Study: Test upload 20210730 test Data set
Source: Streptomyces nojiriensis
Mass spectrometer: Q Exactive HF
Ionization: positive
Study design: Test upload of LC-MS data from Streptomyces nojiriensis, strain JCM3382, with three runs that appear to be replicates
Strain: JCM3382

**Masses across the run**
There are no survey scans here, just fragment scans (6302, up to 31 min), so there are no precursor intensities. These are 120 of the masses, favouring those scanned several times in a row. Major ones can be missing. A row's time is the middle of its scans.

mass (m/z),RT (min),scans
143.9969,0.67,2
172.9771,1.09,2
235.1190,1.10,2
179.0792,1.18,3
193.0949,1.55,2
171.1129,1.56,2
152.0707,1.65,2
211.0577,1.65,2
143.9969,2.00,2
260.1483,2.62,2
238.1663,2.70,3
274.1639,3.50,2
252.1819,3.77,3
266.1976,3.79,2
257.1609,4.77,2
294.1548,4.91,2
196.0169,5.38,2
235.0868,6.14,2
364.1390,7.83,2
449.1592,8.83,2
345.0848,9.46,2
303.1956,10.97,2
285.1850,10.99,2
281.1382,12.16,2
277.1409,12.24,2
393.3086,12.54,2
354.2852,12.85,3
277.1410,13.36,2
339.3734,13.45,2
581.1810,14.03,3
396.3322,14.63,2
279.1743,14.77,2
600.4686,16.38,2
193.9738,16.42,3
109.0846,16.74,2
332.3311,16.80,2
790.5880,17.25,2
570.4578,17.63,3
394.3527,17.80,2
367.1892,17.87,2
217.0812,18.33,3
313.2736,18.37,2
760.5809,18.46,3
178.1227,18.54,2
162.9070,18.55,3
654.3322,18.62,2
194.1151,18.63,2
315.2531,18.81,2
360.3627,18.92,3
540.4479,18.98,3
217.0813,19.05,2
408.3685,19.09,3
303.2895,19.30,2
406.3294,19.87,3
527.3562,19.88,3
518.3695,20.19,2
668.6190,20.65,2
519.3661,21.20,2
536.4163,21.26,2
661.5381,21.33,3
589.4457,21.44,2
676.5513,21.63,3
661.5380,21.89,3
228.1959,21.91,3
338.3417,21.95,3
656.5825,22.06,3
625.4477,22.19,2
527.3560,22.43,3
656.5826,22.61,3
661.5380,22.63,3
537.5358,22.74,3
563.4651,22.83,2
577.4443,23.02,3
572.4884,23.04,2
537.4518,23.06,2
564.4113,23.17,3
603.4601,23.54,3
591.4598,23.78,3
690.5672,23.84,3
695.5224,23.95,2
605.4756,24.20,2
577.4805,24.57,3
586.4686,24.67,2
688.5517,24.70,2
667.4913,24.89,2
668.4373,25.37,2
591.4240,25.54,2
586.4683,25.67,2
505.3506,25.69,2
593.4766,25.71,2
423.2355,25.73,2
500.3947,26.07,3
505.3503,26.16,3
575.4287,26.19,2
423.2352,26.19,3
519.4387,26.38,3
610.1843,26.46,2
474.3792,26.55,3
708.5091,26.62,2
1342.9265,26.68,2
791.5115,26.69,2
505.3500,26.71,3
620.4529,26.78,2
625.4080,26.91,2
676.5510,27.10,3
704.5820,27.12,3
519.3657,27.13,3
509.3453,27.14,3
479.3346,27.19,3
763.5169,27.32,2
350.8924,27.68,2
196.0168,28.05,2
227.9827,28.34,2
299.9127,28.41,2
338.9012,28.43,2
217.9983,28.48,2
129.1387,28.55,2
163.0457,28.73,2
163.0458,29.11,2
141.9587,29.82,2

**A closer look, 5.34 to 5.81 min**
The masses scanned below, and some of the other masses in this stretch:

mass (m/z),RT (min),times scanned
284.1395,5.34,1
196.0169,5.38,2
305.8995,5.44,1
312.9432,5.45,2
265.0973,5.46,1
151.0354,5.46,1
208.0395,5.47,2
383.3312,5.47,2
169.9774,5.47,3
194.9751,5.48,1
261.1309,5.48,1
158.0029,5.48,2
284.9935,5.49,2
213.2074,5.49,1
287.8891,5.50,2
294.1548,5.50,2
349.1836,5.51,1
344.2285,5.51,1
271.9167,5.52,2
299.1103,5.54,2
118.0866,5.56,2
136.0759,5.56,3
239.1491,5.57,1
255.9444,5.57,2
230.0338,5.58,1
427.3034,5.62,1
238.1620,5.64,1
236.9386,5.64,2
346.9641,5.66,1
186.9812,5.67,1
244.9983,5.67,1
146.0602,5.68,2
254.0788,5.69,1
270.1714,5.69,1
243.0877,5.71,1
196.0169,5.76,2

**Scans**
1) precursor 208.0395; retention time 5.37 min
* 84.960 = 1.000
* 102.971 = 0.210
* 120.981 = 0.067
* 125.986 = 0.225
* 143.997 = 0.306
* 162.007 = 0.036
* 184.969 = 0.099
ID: Probably not a sample metabolite as such: calcium adduct ion, CaC7H10N3O2+. Estimated probability 0.80.

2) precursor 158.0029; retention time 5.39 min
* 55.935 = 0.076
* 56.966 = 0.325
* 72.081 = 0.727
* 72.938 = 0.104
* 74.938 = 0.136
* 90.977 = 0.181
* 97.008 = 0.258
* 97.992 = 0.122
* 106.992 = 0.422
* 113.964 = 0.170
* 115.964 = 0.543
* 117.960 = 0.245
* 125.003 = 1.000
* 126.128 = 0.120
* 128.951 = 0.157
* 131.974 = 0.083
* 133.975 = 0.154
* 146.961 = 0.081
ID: Unassigned.

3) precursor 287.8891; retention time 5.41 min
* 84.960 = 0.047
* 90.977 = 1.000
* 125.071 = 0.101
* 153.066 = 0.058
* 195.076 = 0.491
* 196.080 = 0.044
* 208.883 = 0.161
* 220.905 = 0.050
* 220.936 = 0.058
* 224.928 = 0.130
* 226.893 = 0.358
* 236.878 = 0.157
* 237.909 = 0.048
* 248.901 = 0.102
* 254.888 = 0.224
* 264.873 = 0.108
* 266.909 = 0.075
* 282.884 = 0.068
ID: Reads as inorganic or metal-containing ion. Estimated probability 0.80.

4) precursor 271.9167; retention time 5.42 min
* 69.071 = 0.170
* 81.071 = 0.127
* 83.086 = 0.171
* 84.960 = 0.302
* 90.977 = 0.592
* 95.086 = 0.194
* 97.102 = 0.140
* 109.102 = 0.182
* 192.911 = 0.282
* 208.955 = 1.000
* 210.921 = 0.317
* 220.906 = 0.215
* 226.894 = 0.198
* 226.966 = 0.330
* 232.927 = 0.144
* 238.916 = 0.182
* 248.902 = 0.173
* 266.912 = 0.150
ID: Unassigned.

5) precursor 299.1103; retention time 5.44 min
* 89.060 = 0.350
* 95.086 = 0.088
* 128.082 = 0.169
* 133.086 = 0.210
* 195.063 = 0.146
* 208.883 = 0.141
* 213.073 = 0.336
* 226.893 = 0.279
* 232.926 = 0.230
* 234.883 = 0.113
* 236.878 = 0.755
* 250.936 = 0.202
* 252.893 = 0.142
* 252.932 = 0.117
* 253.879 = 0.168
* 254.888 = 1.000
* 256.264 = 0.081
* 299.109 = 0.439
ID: Composition C12H20NaO7+; not identified further. Another ion of the same compound would help confirm this. Some main peaks are unassigned, so the spectrum may be mixed.

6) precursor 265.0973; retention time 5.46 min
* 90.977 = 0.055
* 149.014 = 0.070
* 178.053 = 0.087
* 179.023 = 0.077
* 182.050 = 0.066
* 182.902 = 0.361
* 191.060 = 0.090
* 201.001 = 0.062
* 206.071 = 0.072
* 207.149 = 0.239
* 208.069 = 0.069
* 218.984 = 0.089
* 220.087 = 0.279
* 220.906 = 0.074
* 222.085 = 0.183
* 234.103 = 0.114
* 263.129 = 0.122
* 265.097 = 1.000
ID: Not annotated.

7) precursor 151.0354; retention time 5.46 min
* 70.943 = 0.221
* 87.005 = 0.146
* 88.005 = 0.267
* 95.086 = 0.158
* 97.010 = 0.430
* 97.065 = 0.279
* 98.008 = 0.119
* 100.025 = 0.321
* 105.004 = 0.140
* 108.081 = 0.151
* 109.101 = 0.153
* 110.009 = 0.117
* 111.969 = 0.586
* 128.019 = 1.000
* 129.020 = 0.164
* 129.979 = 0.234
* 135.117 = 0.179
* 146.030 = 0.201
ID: Unknown.

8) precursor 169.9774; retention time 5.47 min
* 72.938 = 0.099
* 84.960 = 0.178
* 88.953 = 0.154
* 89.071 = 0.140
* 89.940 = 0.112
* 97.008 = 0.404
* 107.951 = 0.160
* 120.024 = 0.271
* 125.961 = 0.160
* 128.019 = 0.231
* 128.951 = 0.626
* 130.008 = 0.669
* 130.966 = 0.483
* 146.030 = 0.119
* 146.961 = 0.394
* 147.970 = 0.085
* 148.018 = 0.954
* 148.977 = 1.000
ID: Probably not a sample metabolite as such: iron adduct ion, FeC4H6N2O2+. Estimated probability 0.97.

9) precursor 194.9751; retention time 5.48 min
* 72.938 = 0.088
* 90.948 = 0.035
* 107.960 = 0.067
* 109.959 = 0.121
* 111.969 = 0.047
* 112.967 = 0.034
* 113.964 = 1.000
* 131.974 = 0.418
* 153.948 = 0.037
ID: Reads as inorganic or metal-containing ion. Estimated probability 0.80.

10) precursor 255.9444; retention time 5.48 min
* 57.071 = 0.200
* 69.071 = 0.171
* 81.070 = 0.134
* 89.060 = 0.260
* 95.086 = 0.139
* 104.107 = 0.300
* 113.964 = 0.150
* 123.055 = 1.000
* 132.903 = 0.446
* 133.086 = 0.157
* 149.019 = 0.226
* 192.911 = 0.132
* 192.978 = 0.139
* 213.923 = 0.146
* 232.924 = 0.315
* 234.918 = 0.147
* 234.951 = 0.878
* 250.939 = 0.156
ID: No confident match or formula.

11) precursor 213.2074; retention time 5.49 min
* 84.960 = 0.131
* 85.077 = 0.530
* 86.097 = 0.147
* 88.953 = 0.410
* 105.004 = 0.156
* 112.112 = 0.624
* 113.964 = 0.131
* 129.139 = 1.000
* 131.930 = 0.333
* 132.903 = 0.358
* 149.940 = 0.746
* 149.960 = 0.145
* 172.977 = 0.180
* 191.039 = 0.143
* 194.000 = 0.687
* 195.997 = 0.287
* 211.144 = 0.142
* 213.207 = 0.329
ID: Ion formula probably C11H25N4+. This spectrum alone may not be enough to confirm it. Some main peaks are unassigned, so the spectrum may be mixed.

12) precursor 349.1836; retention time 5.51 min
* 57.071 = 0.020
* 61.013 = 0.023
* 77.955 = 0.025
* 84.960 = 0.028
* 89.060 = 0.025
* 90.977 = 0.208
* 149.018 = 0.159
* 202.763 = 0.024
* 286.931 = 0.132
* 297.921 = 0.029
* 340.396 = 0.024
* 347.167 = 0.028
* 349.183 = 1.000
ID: Composition C14H30NaO8+; not identified further. Another ion of the same compound would help confirm this.

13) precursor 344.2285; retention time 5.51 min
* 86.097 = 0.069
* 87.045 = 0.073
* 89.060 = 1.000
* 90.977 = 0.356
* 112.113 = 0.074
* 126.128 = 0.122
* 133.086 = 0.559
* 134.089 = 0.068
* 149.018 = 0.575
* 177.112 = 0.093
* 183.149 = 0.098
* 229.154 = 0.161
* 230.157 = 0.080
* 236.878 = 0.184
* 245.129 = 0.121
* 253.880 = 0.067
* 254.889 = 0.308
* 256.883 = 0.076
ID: Peaks explained: 177.112 C8H17O4+, 133.086 C6H13O3+, 89.060 C4H9O2+, 87.045 C4H7O2+. Likely heptaethylene glycol, OCCOCCOCCOCCOCCOCCOCCO (C14H30O8, [M+NH4]+). Some main peaks are unassigned, so the spectrum may be mixed.

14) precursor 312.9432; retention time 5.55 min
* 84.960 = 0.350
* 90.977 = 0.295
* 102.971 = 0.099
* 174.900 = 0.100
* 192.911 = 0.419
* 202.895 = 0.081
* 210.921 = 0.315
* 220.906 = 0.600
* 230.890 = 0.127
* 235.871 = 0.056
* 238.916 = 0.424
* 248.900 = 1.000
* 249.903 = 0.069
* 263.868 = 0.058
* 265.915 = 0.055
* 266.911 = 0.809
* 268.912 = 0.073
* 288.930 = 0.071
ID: Reads as inorganic or metal-containing ion. Estimated probability 0.80.

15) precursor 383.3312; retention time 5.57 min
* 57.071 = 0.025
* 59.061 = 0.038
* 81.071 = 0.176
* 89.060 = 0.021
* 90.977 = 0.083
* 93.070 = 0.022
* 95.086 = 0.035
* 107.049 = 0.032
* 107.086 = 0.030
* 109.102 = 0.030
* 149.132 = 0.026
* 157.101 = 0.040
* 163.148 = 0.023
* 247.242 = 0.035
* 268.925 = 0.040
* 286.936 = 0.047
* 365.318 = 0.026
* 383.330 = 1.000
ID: Assigned ions: 247.242 C18H31+, 157.101 C12H13+, 81.071 C6H9+. Composition C27H43O+; not identified further. Estimated probability 0.99.
Chance of each structure: 7alpha,25-dihydroxycholesterol, CC(CCCC(C)(C)O)C1CCC2C3C(O)C=C4CC(O)CCC4(C)C3CCC12C as [M+H-2H2O]+, p=11%; CC(C)CCCC(C)C1CCC2C3C(C=O)=C4C=CCCC4(C)C3CCC12C as [M+H]+, p=11%; alfacalcidol, C=C1C(=CC=C2CCCC3(C)C2CCC3C(C)CCCC(C)C)CC(O)CC1O as [M+H-H2O]+, p=9%; 7-Oxocholesterol, CC(C)CCCC(C)C1CCC2C3C(=O)C=C4CC(O)CCC4(C)C3CCC12C as [M+H-H2O]+, p=4%; something else, p=65%

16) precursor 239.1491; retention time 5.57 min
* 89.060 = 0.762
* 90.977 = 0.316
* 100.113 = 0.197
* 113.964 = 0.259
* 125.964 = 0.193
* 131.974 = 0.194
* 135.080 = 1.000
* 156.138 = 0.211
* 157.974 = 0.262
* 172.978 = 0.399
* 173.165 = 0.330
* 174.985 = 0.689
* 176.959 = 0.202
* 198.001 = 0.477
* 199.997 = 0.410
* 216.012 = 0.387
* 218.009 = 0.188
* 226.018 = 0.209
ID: Assigned ions: 135.080 C9H11O+, 89.060 C4H9O2+. Ion formula probably C10H23O6+. Some main peaks are unassigned, so the spectrum may be mixed.

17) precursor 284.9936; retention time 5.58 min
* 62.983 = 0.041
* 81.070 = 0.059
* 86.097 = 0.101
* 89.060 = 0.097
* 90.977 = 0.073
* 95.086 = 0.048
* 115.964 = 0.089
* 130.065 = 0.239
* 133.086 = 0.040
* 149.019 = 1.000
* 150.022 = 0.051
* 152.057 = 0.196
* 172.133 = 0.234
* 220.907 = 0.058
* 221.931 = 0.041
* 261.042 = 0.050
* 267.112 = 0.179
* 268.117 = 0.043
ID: Fragments with one fitting formula: 81.070 C6H9+.

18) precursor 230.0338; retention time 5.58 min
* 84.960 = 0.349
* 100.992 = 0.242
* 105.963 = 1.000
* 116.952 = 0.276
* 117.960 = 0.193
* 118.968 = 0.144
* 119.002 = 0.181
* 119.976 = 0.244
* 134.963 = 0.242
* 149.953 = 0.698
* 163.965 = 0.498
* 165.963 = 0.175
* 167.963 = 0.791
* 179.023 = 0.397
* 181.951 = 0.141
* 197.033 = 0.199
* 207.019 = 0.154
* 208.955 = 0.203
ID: Mass differences fit C5H7NO3 to 100.992.

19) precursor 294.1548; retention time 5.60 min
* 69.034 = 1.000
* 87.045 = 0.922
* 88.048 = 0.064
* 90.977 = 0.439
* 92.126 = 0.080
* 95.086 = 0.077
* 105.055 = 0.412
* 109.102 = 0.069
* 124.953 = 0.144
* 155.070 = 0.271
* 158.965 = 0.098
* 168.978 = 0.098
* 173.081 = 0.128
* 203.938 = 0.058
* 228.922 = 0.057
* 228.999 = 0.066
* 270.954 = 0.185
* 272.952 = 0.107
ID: Fragments: 173.081 C8H13O4+, 155.070 C8H11O3+, 105.055 C4H9O3+, 95.086 C7H11+, 87.045 C4H7O2+, 69.034 C4H5O+. Tentatively 3R-[3R-(3R-Hydroxybutyryloxy)-butyryloxy)buteric acid, CC(O)CC(=O)OC(C)CC(=O)OC(C)CC(=O)O or a related isomer (C12H20O7, [M+NH4]+). Estimated probability 0.51.
Chance of each structure for C12H20O7 [M+NH4]+: 3R-[3R-(3R-Hydroxybutyryloxy)-butyryloxy)buteric acid, CC(O)CC(=O)OC(C)CC(=O)OC(C)CC(=O)O, p=29%; something else, p=71%

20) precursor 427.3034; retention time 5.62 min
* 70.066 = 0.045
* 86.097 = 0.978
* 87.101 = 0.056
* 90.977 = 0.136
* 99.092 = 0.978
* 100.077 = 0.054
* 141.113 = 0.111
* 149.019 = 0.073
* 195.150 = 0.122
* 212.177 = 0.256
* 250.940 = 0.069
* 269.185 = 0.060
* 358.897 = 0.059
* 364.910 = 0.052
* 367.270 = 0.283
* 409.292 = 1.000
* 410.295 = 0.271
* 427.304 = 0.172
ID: Fragments: 99.092 C5H11N2+, 86.097 C5H12N+. Tentatively leupeptin, CC(=O)NC(CC(C)C)C(=O)NC(CC(C)C)C(=O)NC(C=O)CCCNC(=N)N or a related isomer (C20H38N6O4, [M+H]+). Estimated probability 0.67.

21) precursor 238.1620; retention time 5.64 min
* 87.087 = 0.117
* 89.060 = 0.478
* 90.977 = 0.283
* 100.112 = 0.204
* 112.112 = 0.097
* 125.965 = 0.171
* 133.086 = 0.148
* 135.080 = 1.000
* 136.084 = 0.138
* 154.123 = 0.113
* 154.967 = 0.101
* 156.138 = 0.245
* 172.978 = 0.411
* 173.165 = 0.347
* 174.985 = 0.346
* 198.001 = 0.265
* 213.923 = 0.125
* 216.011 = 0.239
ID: Fragments with one fitting formula: 173.165 C9H21N2O+, 112.112 C7H14N+, 100.112 C6H14N+.

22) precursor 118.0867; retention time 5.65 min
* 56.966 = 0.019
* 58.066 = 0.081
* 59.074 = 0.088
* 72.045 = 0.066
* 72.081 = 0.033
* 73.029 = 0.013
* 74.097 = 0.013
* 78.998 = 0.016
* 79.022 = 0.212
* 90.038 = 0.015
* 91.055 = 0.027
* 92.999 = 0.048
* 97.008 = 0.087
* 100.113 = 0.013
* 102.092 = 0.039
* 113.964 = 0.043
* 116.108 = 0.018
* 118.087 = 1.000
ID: Mass differences fit CH2O2 to 72.081, C2H6O to 72.045, C2H4O2 to 58.066. Assigned ions: 74.097 C4H12N+, 73.029 C3H5O2+, 72.081 C4H10N+, 72.045 C3H6NO+, 58.066 C3H8N+. Ion formula probably C5H12NO2+.

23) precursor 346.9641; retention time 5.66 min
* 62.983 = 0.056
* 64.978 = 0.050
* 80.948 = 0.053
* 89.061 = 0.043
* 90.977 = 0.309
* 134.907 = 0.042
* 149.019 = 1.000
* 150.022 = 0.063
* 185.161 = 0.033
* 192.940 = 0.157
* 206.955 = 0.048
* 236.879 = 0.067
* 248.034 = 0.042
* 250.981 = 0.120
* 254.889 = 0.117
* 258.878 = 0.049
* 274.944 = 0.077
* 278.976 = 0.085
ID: Reads as inorganic or metal-containing ion. Estimated probability 0.80.

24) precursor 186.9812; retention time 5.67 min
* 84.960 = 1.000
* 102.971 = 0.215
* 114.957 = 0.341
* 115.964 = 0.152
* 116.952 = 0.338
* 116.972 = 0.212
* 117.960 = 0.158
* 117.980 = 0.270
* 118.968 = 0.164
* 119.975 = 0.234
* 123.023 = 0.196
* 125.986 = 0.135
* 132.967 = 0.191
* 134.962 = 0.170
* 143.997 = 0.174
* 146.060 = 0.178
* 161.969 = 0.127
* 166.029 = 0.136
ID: Reads as inorganic or metal-containing ion. Estimated probability 0.80.

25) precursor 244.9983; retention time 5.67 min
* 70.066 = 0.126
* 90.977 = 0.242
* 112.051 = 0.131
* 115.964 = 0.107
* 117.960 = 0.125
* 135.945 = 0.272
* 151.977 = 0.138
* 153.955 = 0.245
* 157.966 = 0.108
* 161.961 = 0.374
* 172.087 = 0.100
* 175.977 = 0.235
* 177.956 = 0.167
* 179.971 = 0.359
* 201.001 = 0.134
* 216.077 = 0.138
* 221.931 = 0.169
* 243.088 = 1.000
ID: Reads as inorganic or metal-containing ion. Estimated probability 0.80.

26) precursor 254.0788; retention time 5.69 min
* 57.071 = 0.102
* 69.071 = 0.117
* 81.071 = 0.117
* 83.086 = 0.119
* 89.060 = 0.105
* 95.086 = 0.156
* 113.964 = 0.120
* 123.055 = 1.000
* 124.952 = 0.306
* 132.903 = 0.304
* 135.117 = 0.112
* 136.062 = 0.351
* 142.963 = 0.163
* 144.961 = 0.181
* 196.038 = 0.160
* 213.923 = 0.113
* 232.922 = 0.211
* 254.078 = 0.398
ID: Fragments with one fitting formula: 136.062 C5H6N5+, 123.055 C6H7N2O+, 95.086 C7H11+, 89.060 C4H9O2+. Often a marker: 136.062 (protonated adenine); isomers are possible.

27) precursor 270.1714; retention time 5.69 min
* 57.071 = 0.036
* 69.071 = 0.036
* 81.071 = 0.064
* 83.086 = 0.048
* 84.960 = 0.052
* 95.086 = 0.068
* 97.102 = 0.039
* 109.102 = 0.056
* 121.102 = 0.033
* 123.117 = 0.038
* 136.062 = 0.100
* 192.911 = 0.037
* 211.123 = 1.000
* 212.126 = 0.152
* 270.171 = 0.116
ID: Formula candidates: C15H20N5+, score 0.71. If right, neutral C15H19N5, [M+H]+. Under C15H20N5+: assigned product ions: 211.123 C14H15N2+, 136.062 C5H6N5+, 95.086 C7H11+.

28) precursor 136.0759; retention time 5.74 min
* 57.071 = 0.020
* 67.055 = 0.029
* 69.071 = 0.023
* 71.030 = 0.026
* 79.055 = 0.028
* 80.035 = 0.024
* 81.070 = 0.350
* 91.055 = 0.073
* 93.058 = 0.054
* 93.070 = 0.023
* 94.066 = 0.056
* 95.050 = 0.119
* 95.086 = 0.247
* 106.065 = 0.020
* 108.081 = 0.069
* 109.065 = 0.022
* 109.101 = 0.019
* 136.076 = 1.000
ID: Assigned product ions: 108.081 C7H10N+, 95.050 C6H7O+, 94.066 C6H8N+, 91.055 C7H7+, 81.070 C6H9+, 67.055 C5H7+. Composition C8H10NO+; not identified further. Estimated probability 0.96.

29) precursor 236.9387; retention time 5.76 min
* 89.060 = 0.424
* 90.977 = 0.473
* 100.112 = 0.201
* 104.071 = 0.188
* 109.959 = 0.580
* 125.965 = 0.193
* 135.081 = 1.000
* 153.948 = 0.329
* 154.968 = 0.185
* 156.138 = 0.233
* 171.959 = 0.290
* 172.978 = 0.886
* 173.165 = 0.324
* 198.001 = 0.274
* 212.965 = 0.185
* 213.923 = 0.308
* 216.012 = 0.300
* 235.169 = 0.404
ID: Unknown.

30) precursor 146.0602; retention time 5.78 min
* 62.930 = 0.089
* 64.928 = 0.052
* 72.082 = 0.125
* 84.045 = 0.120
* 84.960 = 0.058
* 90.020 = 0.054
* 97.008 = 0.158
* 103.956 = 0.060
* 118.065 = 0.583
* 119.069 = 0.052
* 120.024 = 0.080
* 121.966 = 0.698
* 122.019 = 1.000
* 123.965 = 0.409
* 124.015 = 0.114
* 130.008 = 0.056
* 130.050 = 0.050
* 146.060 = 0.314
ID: Mass differences fit CO to 118.065. Composition C9H8NO+; not identified further. Some main peaks are unassigned, so the spectrum may be mixed.

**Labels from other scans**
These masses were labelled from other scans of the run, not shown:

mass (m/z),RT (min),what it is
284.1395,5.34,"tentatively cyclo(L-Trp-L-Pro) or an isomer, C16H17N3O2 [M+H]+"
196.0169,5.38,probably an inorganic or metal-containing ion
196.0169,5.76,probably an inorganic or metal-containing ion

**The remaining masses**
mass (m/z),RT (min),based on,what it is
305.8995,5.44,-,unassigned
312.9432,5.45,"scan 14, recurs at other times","probably an inorganic or metal-containing ion (perhaps background, or a peak's tail)"
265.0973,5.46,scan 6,unassigned
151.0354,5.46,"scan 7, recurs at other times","unassigned (perhaps background, or a peak's tail)"
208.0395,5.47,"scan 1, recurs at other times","probably a calcium adduct ion (perhaps background, or a peak's tail)"
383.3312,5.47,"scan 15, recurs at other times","C27H43O+ (perhaps background, or a peak's tail)"
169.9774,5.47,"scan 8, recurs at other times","probably an iron adduct ion (perhaps background, or a peak's tail)"
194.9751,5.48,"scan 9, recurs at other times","probably an inorganic or metal-containing ion (perhaps background, or a peak's tail)"
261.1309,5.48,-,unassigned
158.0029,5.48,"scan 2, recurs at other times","unassigned (perhaps background, or a peak's tail)"
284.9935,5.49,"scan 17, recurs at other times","unassigned (perhaps background, or a peak's tail)"
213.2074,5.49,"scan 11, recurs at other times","tentatively C11H25N4+ (the spectrum may be mixed) (perhaps background, or a peak's tail)"
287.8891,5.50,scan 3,probably an inorganic or metal-containing ion
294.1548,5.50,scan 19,"tentatively 3R-[3R-(3R-Hydroxybutyryloxy)-butyryloxy)buteric acid or an isomer, C12H20O7 [M+NH4]+"
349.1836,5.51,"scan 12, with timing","probably [M+Na]+ of the molecule that gives 344.2285 (likely heptaethylene glycol), usually a lab contaminant"
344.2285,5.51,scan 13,"likely heptaethylene glycol, C14H30O8 [M+NH4]+ (the spectrum may be mixed), usually a lab contaminant"
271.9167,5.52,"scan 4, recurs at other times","unassigned (perhaps background, or a peak's tail)"
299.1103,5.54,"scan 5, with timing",probably [M+Na]+ of the molecule that gives 294.1548 (C12H20O7)
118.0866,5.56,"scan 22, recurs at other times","tentatively C5H12NO2+ (perhaps background, or a peak's tail)"
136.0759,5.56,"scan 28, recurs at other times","C8H10NO+ (perhaps background, or a peak's tail)"
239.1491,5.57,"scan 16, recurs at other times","tentatively C10H23O6+ (the spectrum may be mixed) (perhaps background, or a peak's tail)"
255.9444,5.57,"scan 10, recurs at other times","unassigned (perhaps background, or a peak's tail)"
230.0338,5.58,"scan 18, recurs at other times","unassigned (perhaps background, or a peak's tail)"
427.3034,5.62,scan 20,"tentatively leupeptin or an isomer, C20H38N6O4 [M+H]+"
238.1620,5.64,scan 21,unassigned
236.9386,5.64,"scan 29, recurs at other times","unassigned (perhaps background, or a peak's tail)"
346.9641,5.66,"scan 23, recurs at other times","probably an inorganic or metal-containing ion (perhaps background, or a peak's tail)"
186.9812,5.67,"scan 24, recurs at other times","probably an inorganic or metal-containing ion (perhaps background, or a peak's tail)"
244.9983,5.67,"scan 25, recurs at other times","probably an inorganic or metal-containing ion (perhaps background, or a peak's tail)"
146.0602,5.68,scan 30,probably C9H8NO+ (the spectrum may be mixed)
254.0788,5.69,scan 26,unassigned
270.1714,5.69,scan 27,unassigned
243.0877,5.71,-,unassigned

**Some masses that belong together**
- At 5.50 min, 2 masses probably come from one molecule, tentatively 3R-[3R-(3R-Hydroxybutyryloxy)-butyryloxy)buteric acid or an isomer (C12H20O7): 294.1548 [M+NH4]+ and 299.1103 [M+Na]+.
- At 5.51 min, 2 masses probably come from one molecule, likely heptaethylene glycol (C14H30O8), usually a lab contaminant: 344.2285 [M+NH4]+ and 349.1836 [M+Na]+.